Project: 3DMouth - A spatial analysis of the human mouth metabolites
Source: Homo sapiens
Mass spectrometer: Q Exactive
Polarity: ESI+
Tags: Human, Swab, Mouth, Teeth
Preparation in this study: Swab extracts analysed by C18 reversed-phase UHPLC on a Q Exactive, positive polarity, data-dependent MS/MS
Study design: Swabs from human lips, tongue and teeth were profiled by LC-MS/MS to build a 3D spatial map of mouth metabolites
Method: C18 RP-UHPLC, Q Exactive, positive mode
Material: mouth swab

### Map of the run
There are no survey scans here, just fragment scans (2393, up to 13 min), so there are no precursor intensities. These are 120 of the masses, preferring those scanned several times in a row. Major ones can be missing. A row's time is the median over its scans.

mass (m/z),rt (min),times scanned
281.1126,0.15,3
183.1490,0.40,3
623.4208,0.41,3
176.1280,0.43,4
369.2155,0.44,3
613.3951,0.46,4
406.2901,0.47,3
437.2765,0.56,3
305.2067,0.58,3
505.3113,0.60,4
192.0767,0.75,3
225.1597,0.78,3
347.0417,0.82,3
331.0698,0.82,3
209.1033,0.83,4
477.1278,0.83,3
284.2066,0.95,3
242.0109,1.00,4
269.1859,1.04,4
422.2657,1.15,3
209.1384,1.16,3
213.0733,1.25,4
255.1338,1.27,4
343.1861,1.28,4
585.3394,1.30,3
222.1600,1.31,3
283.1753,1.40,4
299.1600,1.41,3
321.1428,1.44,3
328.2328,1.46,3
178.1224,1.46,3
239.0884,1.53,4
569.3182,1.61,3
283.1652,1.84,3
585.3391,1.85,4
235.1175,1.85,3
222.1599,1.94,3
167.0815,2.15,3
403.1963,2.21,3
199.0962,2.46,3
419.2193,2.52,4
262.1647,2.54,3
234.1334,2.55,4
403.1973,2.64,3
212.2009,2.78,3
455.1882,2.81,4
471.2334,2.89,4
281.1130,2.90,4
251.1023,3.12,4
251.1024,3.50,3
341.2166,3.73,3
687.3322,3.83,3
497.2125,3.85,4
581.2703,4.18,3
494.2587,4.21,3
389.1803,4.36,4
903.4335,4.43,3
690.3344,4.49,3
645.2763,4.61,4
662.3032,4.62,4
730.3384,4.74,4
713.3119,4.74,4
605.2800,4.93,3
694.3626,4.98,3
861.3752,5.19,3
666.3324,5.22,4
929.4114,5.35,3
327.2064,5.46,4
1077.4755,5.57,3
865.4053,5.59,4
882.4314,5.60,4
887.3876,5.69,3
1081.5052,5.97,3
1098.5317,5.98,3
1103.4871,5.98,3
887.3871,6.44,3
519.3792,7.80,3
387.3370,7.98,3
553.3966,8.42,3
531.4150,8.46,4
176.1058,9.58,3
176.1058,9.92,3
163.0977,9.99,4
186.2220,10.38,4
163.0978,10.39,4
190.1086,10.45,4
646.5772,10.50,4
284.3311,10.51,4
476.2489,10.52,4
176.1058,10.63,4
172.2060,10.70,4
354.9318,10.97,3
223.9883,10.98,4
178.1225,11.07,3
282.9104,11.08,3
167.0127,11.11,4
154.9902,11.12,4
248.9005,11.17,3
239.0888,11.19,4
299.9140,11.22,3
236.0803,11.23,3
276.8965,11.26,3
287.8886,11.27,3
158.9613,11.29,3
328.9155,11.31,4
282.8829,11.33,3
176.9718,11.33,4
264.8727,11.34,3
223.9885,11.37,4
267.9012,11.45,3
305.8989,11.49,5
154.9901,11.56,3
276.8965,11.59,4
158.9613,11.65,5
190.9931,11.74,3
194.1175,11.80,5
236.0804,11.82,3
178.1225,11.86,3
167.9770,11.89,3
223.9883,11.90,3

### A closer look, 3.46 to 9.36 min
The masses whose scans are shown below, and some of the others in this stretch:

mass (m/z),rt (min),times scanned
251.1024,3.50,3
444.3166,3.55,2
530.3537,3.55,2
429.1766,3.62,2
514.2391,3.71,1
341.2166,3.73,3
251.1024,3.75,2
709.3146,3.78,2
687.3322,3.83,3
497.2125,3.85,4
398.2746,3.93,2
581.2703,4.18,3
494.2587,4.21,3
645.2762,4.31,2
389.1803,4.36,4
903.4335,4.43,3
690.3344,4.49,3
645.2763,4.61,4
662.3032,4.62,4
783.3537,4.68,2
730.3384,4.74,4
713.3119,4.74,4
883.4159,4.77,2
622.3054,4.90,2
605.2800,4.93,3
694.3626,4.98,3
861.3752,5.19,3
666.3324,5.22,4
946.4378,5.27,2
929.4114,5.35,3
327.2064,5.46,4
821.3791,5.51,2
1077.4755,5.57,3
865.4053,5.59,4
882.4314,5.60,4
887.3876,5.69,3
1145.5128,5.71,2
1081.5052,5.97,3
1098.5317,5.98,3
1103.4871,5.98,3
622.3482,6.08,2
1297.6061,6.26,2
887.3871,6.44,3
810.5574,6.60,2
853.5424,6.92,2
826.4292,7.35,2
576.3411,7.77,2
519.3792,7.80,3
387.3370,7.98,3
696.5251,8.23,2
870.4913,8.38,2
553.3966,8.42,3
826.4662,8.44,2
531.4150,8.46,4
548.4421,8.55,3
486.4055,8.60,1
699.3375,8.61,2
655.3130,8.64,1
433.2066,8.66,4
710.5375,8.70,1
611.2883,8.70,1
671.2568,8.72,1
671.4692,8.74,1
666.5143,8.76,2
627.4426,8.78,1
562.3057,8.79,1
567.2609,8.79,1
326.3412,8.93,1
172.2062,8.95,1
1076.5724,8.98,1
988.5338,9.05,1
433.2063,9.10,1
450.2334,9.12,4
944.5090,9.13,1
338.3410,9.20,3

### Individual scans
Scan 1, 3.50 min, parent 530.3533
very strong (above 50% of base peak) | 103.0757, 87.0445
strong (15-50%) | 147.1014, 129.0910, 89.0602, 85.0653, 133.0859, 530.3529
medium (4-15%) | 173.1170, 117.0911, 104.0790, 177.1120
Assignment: Tentatively C=CCOCCOCCOCCOCCOCCOCCOCCOCCOCCOCCOC (C24H48O11, [M+NH4]+).
Structure candidates for C24H48O11 [M+NH4]+, most likely first:
C=CCOCCOCCOCCOCCOCCOCCOCCOCCOCCOCCOC: 0.53
C=COCCCOCCOCCOCCOCCOCCOCCOCCOCCOCCOC: 0.03
other: 0.44

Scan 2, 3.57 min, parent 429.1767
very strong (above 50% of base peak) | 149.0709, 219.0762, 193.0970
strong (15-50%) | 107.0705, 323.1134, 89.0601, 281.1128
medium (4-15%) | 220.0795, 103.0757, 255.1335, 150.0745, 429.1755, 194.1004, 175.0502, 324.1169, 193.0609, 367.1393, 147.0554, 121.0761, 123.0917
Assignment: Ion formula probably C21H25N4O6+.
Structure candidates for C21H24N4O6 [M+H]+, most likely first:
Cc1ccc(NC(=O)Nc2ccc(C)c(NC(=O)OCCOCCO)c2)cc1N=C=O (in silico): 0.14
other: 0.86

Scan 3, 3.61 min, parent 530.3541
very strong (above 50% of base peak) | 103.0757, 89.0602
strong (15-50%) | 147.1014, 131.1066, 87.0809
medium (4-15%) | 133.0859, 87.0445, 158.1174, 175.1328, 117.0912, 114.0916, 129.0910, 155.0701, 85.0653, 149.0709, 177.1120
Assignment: Fragments: 147.1014 C7H15O3+, 103.0757 C5H11O2+, 89.0602 C4H9O2+. Tentatively C=CCOCCOCCOCCOCCOCCOCCOCCOCCOCCOCCOC (C24H48O11, [M+NH4]+).
Structure candidates for C24H48O11 [M+NH4]+, most likely first:
C=CCOCCOCCOCCOCCOCCOCCOCCOCCOCCOCCOC: 0.51
C=COCCCOCCOCCOCCOCCOCCOCCOCCOCCOCCOC: 0.03
other: 0.46

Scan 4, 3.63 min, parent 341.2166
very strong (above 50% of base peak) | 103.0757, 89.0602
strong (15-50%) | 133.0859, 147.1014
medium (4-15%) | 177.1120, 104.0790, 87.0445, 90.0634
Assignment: Fragments: 133.0859 C6H13O3+, 103.0757 C5H11O2+, 89.0602 C4H9O2+. [M+H]+ of C15H32O8; a weak lead is COCCOCCOCCOCCOCCOCCOCCO or something close to it. Likely class: Organooxygen compounds.
Structure candidates for C15H32O8 [M+H]+, most likely first:
COCCOCCOCCOCCOCCOCCOCCO: 0.50
other: 0.50

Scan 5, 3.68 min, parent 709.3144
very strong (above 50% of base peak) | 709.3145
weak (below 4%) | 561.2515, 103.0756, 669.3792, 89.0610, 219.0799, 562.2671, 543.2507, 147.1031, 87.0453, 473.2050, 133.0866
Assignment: Ion formula probably C32H50N2NaO14+. Another ion of the same compound would help confirm this.

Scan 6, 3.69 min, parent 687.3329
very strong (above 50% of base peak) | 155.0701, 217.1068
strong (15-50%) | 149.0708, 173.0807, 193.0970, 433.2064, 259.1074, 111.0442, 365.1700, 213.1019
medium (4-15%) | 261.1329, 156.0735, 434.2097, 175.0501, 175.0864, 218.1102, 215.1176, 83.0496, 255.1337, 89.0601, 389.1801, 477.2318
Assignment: Ion formula probably C32H51N2O14+.

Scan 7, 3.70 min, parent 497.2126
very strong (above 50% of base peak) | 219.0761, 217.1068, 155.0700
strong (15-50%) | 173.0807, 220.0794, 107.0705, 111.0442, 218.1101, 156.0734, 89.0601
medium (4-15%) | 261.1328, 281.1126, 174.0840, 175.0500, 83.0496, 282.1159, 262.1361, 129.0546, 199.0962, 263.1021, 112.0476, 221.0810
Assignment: Reads as magnesium adduct ion (MgC17H37N4O9S+).

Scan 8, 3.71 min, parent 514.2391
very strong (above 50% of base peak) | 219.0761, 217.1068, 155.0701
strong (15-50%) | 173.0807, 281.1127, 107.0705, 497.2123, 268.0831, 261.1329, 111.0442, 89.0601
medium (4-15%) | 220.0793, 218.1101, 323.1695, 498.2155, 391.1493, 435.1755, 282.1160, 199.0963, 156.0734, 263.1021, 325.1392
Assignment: Mass differences fit NH3 to 497.2123. Assigned product ions: 497.2123 C23H33N2O10+, 281.1127 C13H17N2O5+, 219.0761 C11H11N2O3+, 217.1068 C10H17O5+, 173.0807 C8H13O4+, 107.0705 C4H11O3+. Ion formula probably C23H36N3O10+.

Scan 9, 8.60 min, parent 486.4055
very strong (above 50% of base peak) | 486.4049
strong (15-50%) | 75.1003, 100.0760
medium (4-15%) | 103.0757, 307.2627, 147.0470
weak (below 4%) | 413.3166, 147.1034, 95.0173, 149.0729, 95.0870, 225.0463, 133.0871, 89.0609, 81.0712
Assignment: Low-mass fragments fit 95.0870 C7H11+, 89.0609 C4H9O2+, 81.0712 C6H9+. Formula: undetermined. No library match.

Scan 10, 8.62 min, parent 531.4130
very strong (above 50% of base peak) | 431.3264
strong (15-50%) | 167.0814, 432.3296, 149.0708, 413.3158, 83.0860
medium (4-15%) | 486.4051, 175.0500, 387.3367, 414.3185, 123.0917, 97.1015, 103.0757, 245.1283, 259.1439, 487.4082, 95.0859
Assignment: Assigned ions: 431.3264 C26H43N2O3+, 167.0814 C8H11N2O2+. Likely formula C32H54N2O4 ([M+H]+, ion C32H55N2O4+).

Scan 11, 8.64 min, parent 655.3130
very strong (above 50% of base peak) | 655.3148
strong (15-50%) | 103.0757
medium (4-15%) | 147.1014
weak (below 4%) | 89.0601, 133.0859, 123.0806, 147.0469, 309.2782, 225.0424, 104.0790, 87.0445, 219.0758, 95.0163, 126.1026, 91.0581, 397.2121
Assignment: Low-mass fragments fit 89.0601 C4H9O2+, 87.0445 C4H7O2+. Often a marker: 89.0601 (polyethylene glycol unit); isomers are possible. Formula: undetermined. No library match.

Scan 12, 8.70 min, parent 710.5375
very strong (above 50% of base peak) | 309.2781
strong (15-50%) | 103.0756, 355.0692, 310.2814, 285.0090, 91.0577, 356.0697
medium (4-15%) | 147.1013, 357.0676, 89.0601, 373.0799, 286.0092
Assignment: Ion formula probably C37H76NO11+.
Structure candidates for C37H72O11 [M+NH4]+, most likely first:
CCCCCCCCC=CCCCCCCCC(=O)OCCOCCOCCOCCOCCOCCOCCOCCOCCOC (in silico): 0.13
other: 0.87

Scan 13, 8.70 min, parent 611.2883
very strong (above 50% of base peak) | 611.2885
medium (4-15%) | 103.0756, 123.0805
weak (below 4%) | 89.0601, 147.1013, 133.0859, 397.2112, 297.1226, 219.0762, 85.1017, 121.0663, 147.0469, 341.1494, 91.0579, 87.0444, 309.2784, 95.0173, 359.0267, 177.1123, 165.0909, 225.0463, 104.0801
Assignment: Low-mass fragments fit 89.0601 C4H9O2+, 87.0444 C4H7O2+, 85.1017 C6H13+. Often a marker: 89.0601 (polyethylene glycol unit); isomers are possible. Formula: undetermined. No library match.

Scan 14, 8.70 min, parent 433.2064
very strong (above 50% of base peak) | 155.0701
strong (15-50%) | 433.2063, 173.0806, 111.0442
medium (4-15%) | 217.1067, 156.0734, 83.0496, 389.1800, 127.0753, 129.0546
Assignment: Tentatively 1,4,7,14,17,20-hexaoxacyclohexacosane-8,13,21,26-tetrone, O=C1CCCCC(=O)OCCOCCOC(=O)CCCCC(=O)OCCOCCO1 (C20H32O10, [M+H]+). Likely class: Carboxylic acids and derivatives.
Structure candidates for C20H32O10 [M+H]+, most likely first:
1,4,7,14,17,20-hexaoxacyclohexacosane-8,13,21,26-tetrone, O=C1CCCCC(=O)OCCOCCOC(=O)CCCCC(=O)OCCOCCO1: 0.67
other: 0.33

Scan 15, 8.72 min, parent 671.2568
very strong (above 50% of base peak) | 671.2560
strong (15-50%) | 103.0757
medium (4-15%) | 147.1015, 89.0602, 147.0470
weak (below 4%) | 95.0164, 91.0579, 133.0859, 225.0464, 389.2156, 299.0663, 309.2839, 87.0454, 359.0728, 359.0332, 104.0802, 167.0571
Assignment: Low-mass fragments fit 89.0602 C4H9O2+, 87.0454 C4H7O2+. Often a marker: 89.0602 (polyethylene glycol unit); isomers are possible. Formula: undetermined. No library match.

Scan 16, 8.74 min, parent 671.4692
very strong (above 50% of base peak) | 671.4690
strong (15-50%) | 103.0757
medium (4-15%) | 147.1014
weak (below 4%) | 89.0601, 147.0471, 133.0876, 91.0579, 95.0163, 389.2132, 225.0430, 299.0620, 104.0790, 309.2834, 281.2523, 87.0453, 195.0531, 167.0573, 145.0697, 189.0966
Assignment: Ion formula probably C35H68NaO10+.
Structure candidates for C35H68O10 [M+Na]+, most likely first:
CCCCCCCCC=CCCCCCCCC(=O)OCCOCCOCCOCCOCCOCCOCCOCCOC (in silico): 0.15
other: 0.85

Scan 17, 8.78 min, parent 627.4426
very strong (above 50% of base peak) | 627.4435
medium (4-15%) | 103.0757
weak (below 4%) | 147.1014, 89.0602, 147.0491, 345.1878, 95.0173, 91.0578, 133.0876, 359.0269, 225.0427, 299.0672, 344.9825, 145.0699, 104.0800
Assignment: Ion formula probably C33H64NaO9+.
Structure candidates for C33H64O9 [M+Na]+, most likely first:
CCCCCCCCC=CCCCCCCCC(=O)OCCOCCOCCOCCOCCOCCOCCOC (in silico): 0.15
other: 0.85

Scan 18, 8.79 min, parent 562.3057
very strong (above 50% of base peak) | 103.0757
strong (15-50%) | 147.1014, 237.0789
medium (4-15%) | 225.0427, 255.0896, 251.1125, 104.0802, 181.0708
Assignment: Formula candidates: C27H48NO9S+, score 0.14. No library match.

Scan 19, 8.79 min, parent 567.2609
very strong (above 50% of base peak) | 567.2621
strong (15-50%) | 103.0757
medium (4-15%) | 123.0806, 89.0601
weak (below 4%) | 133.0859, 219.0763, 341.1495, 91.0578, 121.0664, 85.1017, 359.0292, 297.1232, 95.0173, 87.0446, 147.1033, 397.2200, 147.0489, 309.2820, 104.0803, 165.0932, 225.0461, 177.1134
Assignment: Low-mass fragments fit 89.0601 C4H9O2+, 87.0446 C4H7O2+, 85.1017 C6H13+. Often a marker: 89.0601 (polyethylene glycol unit); isomers are possible. Formula: undetermined. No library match.

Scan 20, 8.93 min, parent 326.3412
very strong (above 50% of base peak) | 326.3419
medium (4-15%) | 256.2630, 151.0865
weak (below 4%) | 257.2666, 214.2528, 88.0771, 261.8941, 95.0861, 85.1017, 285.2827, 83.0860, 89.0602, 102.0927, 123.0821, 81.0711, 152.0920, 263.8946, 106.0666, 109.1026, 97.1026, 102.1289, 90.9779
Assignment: Fragments: 256.2630 C16H34NO+, 214.2528 C14H32N+, 95.0861 C7H11+, 88.0771 C4H10NO+, 85.1017 C6H13+, 83.0860 C6H11+. [M+H]+ of C21H43NO; probably amylamine-C16:0, CCCCCCCCCCCCCCCC(=O)NCCCCC or a near isomer.

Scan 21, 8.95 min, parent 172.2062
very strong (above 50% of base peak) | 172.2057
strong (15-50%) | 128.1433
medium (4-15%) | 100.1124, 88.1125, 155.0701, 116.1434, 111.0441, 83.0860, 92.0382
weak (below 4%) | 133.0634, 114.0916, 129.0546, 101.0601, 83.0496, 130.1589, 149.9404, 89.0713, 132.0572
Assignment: Mass differences fit C4H8 to 116.1434. Assigned product ions: 128.1433 C8H18N+, 100.1124 C6H14N+, 88.1125 C5H14N+. Likely formula C11H25N ([M+H]+, ion C11H26N+). Likely class: Organonitrogen compounds.

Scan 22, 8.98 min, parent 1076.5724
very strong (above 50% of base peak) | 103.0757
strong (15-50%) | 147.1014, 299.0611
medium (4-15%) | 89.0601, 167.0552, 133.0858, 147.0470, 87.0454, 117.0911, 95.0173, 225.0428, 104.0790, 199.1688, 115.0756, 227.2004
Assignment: Low-mass fragments fit 89.0601 C4H9O2+, 87.0454 C4H7O2+. Formula: undetermined. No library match.

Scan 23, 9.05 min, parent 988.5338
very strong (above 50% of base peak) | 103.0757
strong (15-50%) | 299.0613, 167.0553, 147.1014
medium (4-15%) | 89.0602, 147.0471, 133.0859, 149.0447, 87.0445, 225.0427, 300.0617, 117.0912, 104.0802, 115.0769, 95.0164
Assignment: Low-mass fragments fit 89.0602 C4H9O2+, 87.0445 C4H7O2+. Formula: undetermined. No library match.

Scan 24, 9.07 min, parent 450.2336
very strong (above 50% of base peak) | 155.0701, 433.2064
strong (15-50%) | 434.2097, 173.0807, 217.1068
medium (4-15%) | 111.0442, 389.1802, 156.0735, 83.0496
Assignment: Mass differences fit NH3 to 433.2064. Likely 1,4,7,14,17,20-hexaoxacyclohexacosane-8,13,21,26-tetrone, O=C1CCCCC(=O)OCCOCCOC(=O)CCCCC(=O)OCCOCCO1 (C20H32O10, [M+NH4]+). Likely class: Carboxylic acids and derivatives.
Structure candidates for C20H32O10 [M+NH4]+, most likely first:
1,4,7,14,17,20-hexaoxacyclohexacosane-8,13,21,26-tetrone, O=C1CCCCC(=O)OCCOCCOC(=O)CCCCC(=O)OCCOCCO1: 0.74
other: 0.26

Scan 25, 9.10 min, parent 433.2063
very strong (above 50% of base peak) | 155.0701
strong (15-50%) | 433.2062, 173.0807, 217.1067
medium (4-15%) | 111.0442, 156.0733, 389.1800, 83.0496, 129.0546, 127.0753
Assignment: Fragments: 217.1067 C10H17O5+, 173.0807 C8H13O4+. Tentatively 1,4,7,14,17,20-hexaoxacyclohexacosane-8,13,21,26-tetrone, O=C1CCCCC(=O)OCCOCCOC(=O)CCCCC(=O)OCCOCCO1 (C20H32O10, [M+H]+). Likely class: Carboxylic acids and derivatives.
Structure candidates for C20H32O10 [M+H]+, most likely first:
1,4,7,14,17,20-hexaoxacyclohexacosane-8,13,21,26-tetrone, O=C1CCCCC(=O)OCCOCCOC(=O)CCCCC(=O)OCCOCCO1: 0.67
other: 0.33

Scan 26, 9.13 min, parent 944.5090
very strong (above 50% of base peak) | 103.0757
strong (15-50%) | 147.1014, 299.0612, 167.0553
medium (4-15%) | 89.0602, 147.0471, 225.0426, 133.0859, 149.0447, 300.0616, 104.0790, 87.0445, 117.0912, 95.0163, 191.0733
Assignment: Low-mass fragments fit 89.0602 C4H9O2+, 87.0445 C4H7O2+. Formula: undetermined. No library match.

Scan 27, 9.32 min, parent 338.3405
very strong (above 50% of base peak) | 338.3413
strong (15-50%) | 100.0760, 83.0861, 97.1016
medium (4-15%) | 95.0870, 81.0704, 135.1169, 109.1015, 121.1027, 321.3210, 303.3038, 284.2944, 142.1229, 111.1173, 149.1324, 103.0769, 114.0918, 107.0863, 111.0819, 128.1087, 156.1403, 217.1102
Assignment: Mass differences fit H2O + NH3 to 303.3038. Likely formula C22H43NO ([M+H]+, ion C22H44NO+). Likely class: Fatty Acyls.

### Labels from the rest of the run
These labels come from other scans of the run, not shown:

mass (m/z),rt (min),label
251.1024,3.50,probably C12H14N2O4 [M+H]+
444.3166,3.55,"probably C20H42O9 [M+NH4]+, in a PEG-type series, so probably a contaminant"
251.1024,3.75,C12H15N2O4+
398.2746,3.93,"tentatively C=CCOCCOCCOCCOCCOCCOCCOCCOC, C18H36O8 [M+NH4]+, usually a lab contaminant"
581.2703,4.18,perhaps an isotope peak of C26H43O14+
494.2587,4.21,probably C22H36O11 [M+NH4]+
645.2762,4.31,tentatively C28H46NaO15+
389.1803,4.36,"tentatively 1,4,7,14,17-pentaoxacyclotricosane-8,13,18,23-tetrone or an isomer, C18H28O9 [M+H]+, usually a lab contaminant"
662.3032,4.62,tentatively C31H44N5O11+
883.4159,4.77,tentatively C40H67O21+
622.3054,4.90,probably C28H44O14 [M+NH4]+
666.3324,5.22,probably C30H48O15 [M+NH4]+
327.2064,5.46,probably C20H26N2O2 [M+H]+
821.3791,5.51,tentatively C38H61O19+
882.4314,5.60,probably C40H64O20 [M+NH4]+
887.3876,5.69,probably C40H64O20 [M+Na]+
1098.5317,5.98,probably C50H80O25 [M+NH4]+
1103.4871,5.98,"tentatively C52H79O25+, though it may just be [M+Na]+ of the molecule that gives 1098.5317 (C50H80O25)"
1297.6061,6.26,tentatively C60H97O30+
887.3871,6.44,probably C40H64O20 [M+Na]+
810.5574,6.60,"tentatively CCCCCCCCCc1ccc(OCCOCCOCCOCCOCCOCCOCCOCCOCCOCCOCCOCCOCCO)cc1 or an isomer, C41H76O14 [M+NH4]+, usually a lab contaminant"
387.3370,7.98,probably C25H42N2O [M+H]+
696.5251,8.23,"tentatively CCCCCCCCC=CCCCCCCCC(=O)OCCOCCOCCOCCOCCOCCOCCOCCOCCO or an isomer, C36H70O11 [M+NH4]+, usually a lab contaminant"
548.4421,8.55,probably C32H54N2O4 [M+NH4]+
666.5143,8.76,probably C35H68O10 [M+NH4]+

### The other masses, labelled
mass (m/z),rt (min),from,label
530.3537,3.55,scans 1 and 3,"tentatively C=CCOCCOCCOCCOCCOCCOCCOCCOCCOCCOCCOC, C24H48O11 [M+NH4]+, usually a lab contaminant"
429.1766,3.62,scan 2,tentatively C21H25N4O6+
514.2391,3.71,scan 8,tentatively C23H36N3O10+
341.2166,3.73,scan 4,"tentatively COCCOCCOCCOCCOCCOCCOCCO or an isomer, C15H32O8 [M+H]+, usually a lab contaminant"
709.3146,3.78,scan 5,tentatively C32H50N2NaO14+
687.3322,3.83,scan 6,tentatively C32H51N2O14+
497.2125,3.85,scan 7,probably a magnesium adduct ion
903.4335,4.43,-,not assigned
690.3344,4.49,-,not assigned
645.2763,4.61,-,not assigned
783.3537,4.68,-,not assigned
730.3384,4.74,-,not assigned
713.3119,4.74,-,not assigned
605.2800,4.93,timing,probably [M+H]+ of the molecule that gives 622.3054 (C28H44O14)
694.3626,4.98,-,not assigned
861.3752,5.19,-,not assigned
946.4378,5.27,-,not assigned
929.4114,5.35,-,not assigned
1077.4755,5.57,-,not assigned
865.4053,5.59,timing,probably [M+H]+ of the molecule that gives 882.4314 (C40H64O20)
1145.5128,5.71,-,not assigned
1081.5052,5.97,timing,probably [M+H]+ of the molecule that gives 1098.5317 (C50H80O25)
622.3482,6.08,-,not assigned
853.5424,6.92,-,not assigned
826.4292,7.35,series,"likely an ethoxylated polymer, in a series 44.026 Da apart in neutral mass"
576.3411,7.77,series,"likely an ethoxylated polymer, in a series 44.026 Da apart in neutral mass"
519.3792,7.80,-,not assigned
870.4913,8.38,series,"likely an ethoxylated polymer, in a series 44.026 Da apart in neutral mass"
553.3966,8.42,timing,probably [M+Na]+ of the molecule that gives 531.4150 (C32H54N2O4)
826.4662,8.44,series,"likely an ethoxylated polymer, in a series 44.026 Da apart in neutral mass"
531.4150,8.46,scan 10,probably C32H54N2O4 [M+H]+
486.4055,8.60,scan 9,not assigned
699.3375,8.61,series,"likely an ethoxylated polymer, in a series 44.026 Da apart in neutral mass"
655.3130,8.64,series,"likely an ethoxylated polymer, in a series 44.026 Da apart in neutral mass"
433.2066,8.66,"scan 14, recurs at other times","tentatively 1,4,7,14,17,20-hexaoxacyclohexacosane-8,13,21,26-tetrone, C20H32O10 [M+H]+, usually a lab contaminant (perhaps background, or a peak's tail)"
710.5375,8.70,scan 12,tentatively C37H76NO11+
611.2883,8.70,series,"likely an ethoxylated polymer, in a series 44.026 Da apart in neutral mass"
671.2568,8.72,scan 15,not assigned
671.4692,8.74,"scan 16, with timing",probably [M+Na]+ of the molecule that gives 666.5143 (C35H68O10)
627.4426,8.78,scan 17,tentatively C33H64NaO9+
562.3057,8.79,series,"likely an ethoxylated polymer, in a series 44.026 Da apart in neutral mass"
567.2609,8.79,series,"likely an ethoxylated polymer, in a series 44.026 Da apart in neutral mass"
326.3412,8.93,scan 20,"likely amylamine-C16:0 or an isomer, C21H43NO [M+H]+, usually a lab contaminant"
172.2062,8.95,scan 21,probably C11H25N [M+H]+
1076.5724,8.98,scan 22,not assigned
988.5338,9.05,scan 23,not assigned
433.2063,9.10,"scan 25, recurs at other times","tentatively 1,4,7,14,17,20-hexaoxacyclohexacosane-8,13,21,26-tetrone, C20H32O10 [M+H]+, usually a lab contaminant (perhaps background, or a peak's tail)"
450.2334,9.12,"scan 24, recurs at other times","likely 1,4,7,14,17,20-hexaoxacyclohexacosane-8,13,21,26-tetrone, C20H32O10 [M+NH4]+, usually a lab contaminant (perhaps background, or a peak's tail)"
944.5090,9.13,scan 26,not assigned
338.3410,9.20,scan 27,probably C22H43NO [M+H]+

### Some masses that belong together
- At 4.90 min, 2 masses probably come from one molecule, C28H44O14: 622.3054 [M+NH4]+ and 605.2800 [M+H]+.
- At 5.60 min, 2 masses probably come from one molecule, C40H64O20: 882.4314 [M+NH4]+ and 865.4053 [M+H]+.
- At 5.98 min, 2 masses probably come from one molecule, C50H80O25: 1098.5317 [M+NH4]+ and 1081.5052 [M+H]+.
- At 8.46 min, 2 masses probably come from one molecule, C32H54N2O4: 531.4150 [M+H]+ and 553.3966 [M+Na]+.
- At 8.76 min, 2 masses probably come from one molecule, C35H68O10: 666.5143 [M+NH4]+ and 671.4692 [M+Na]+.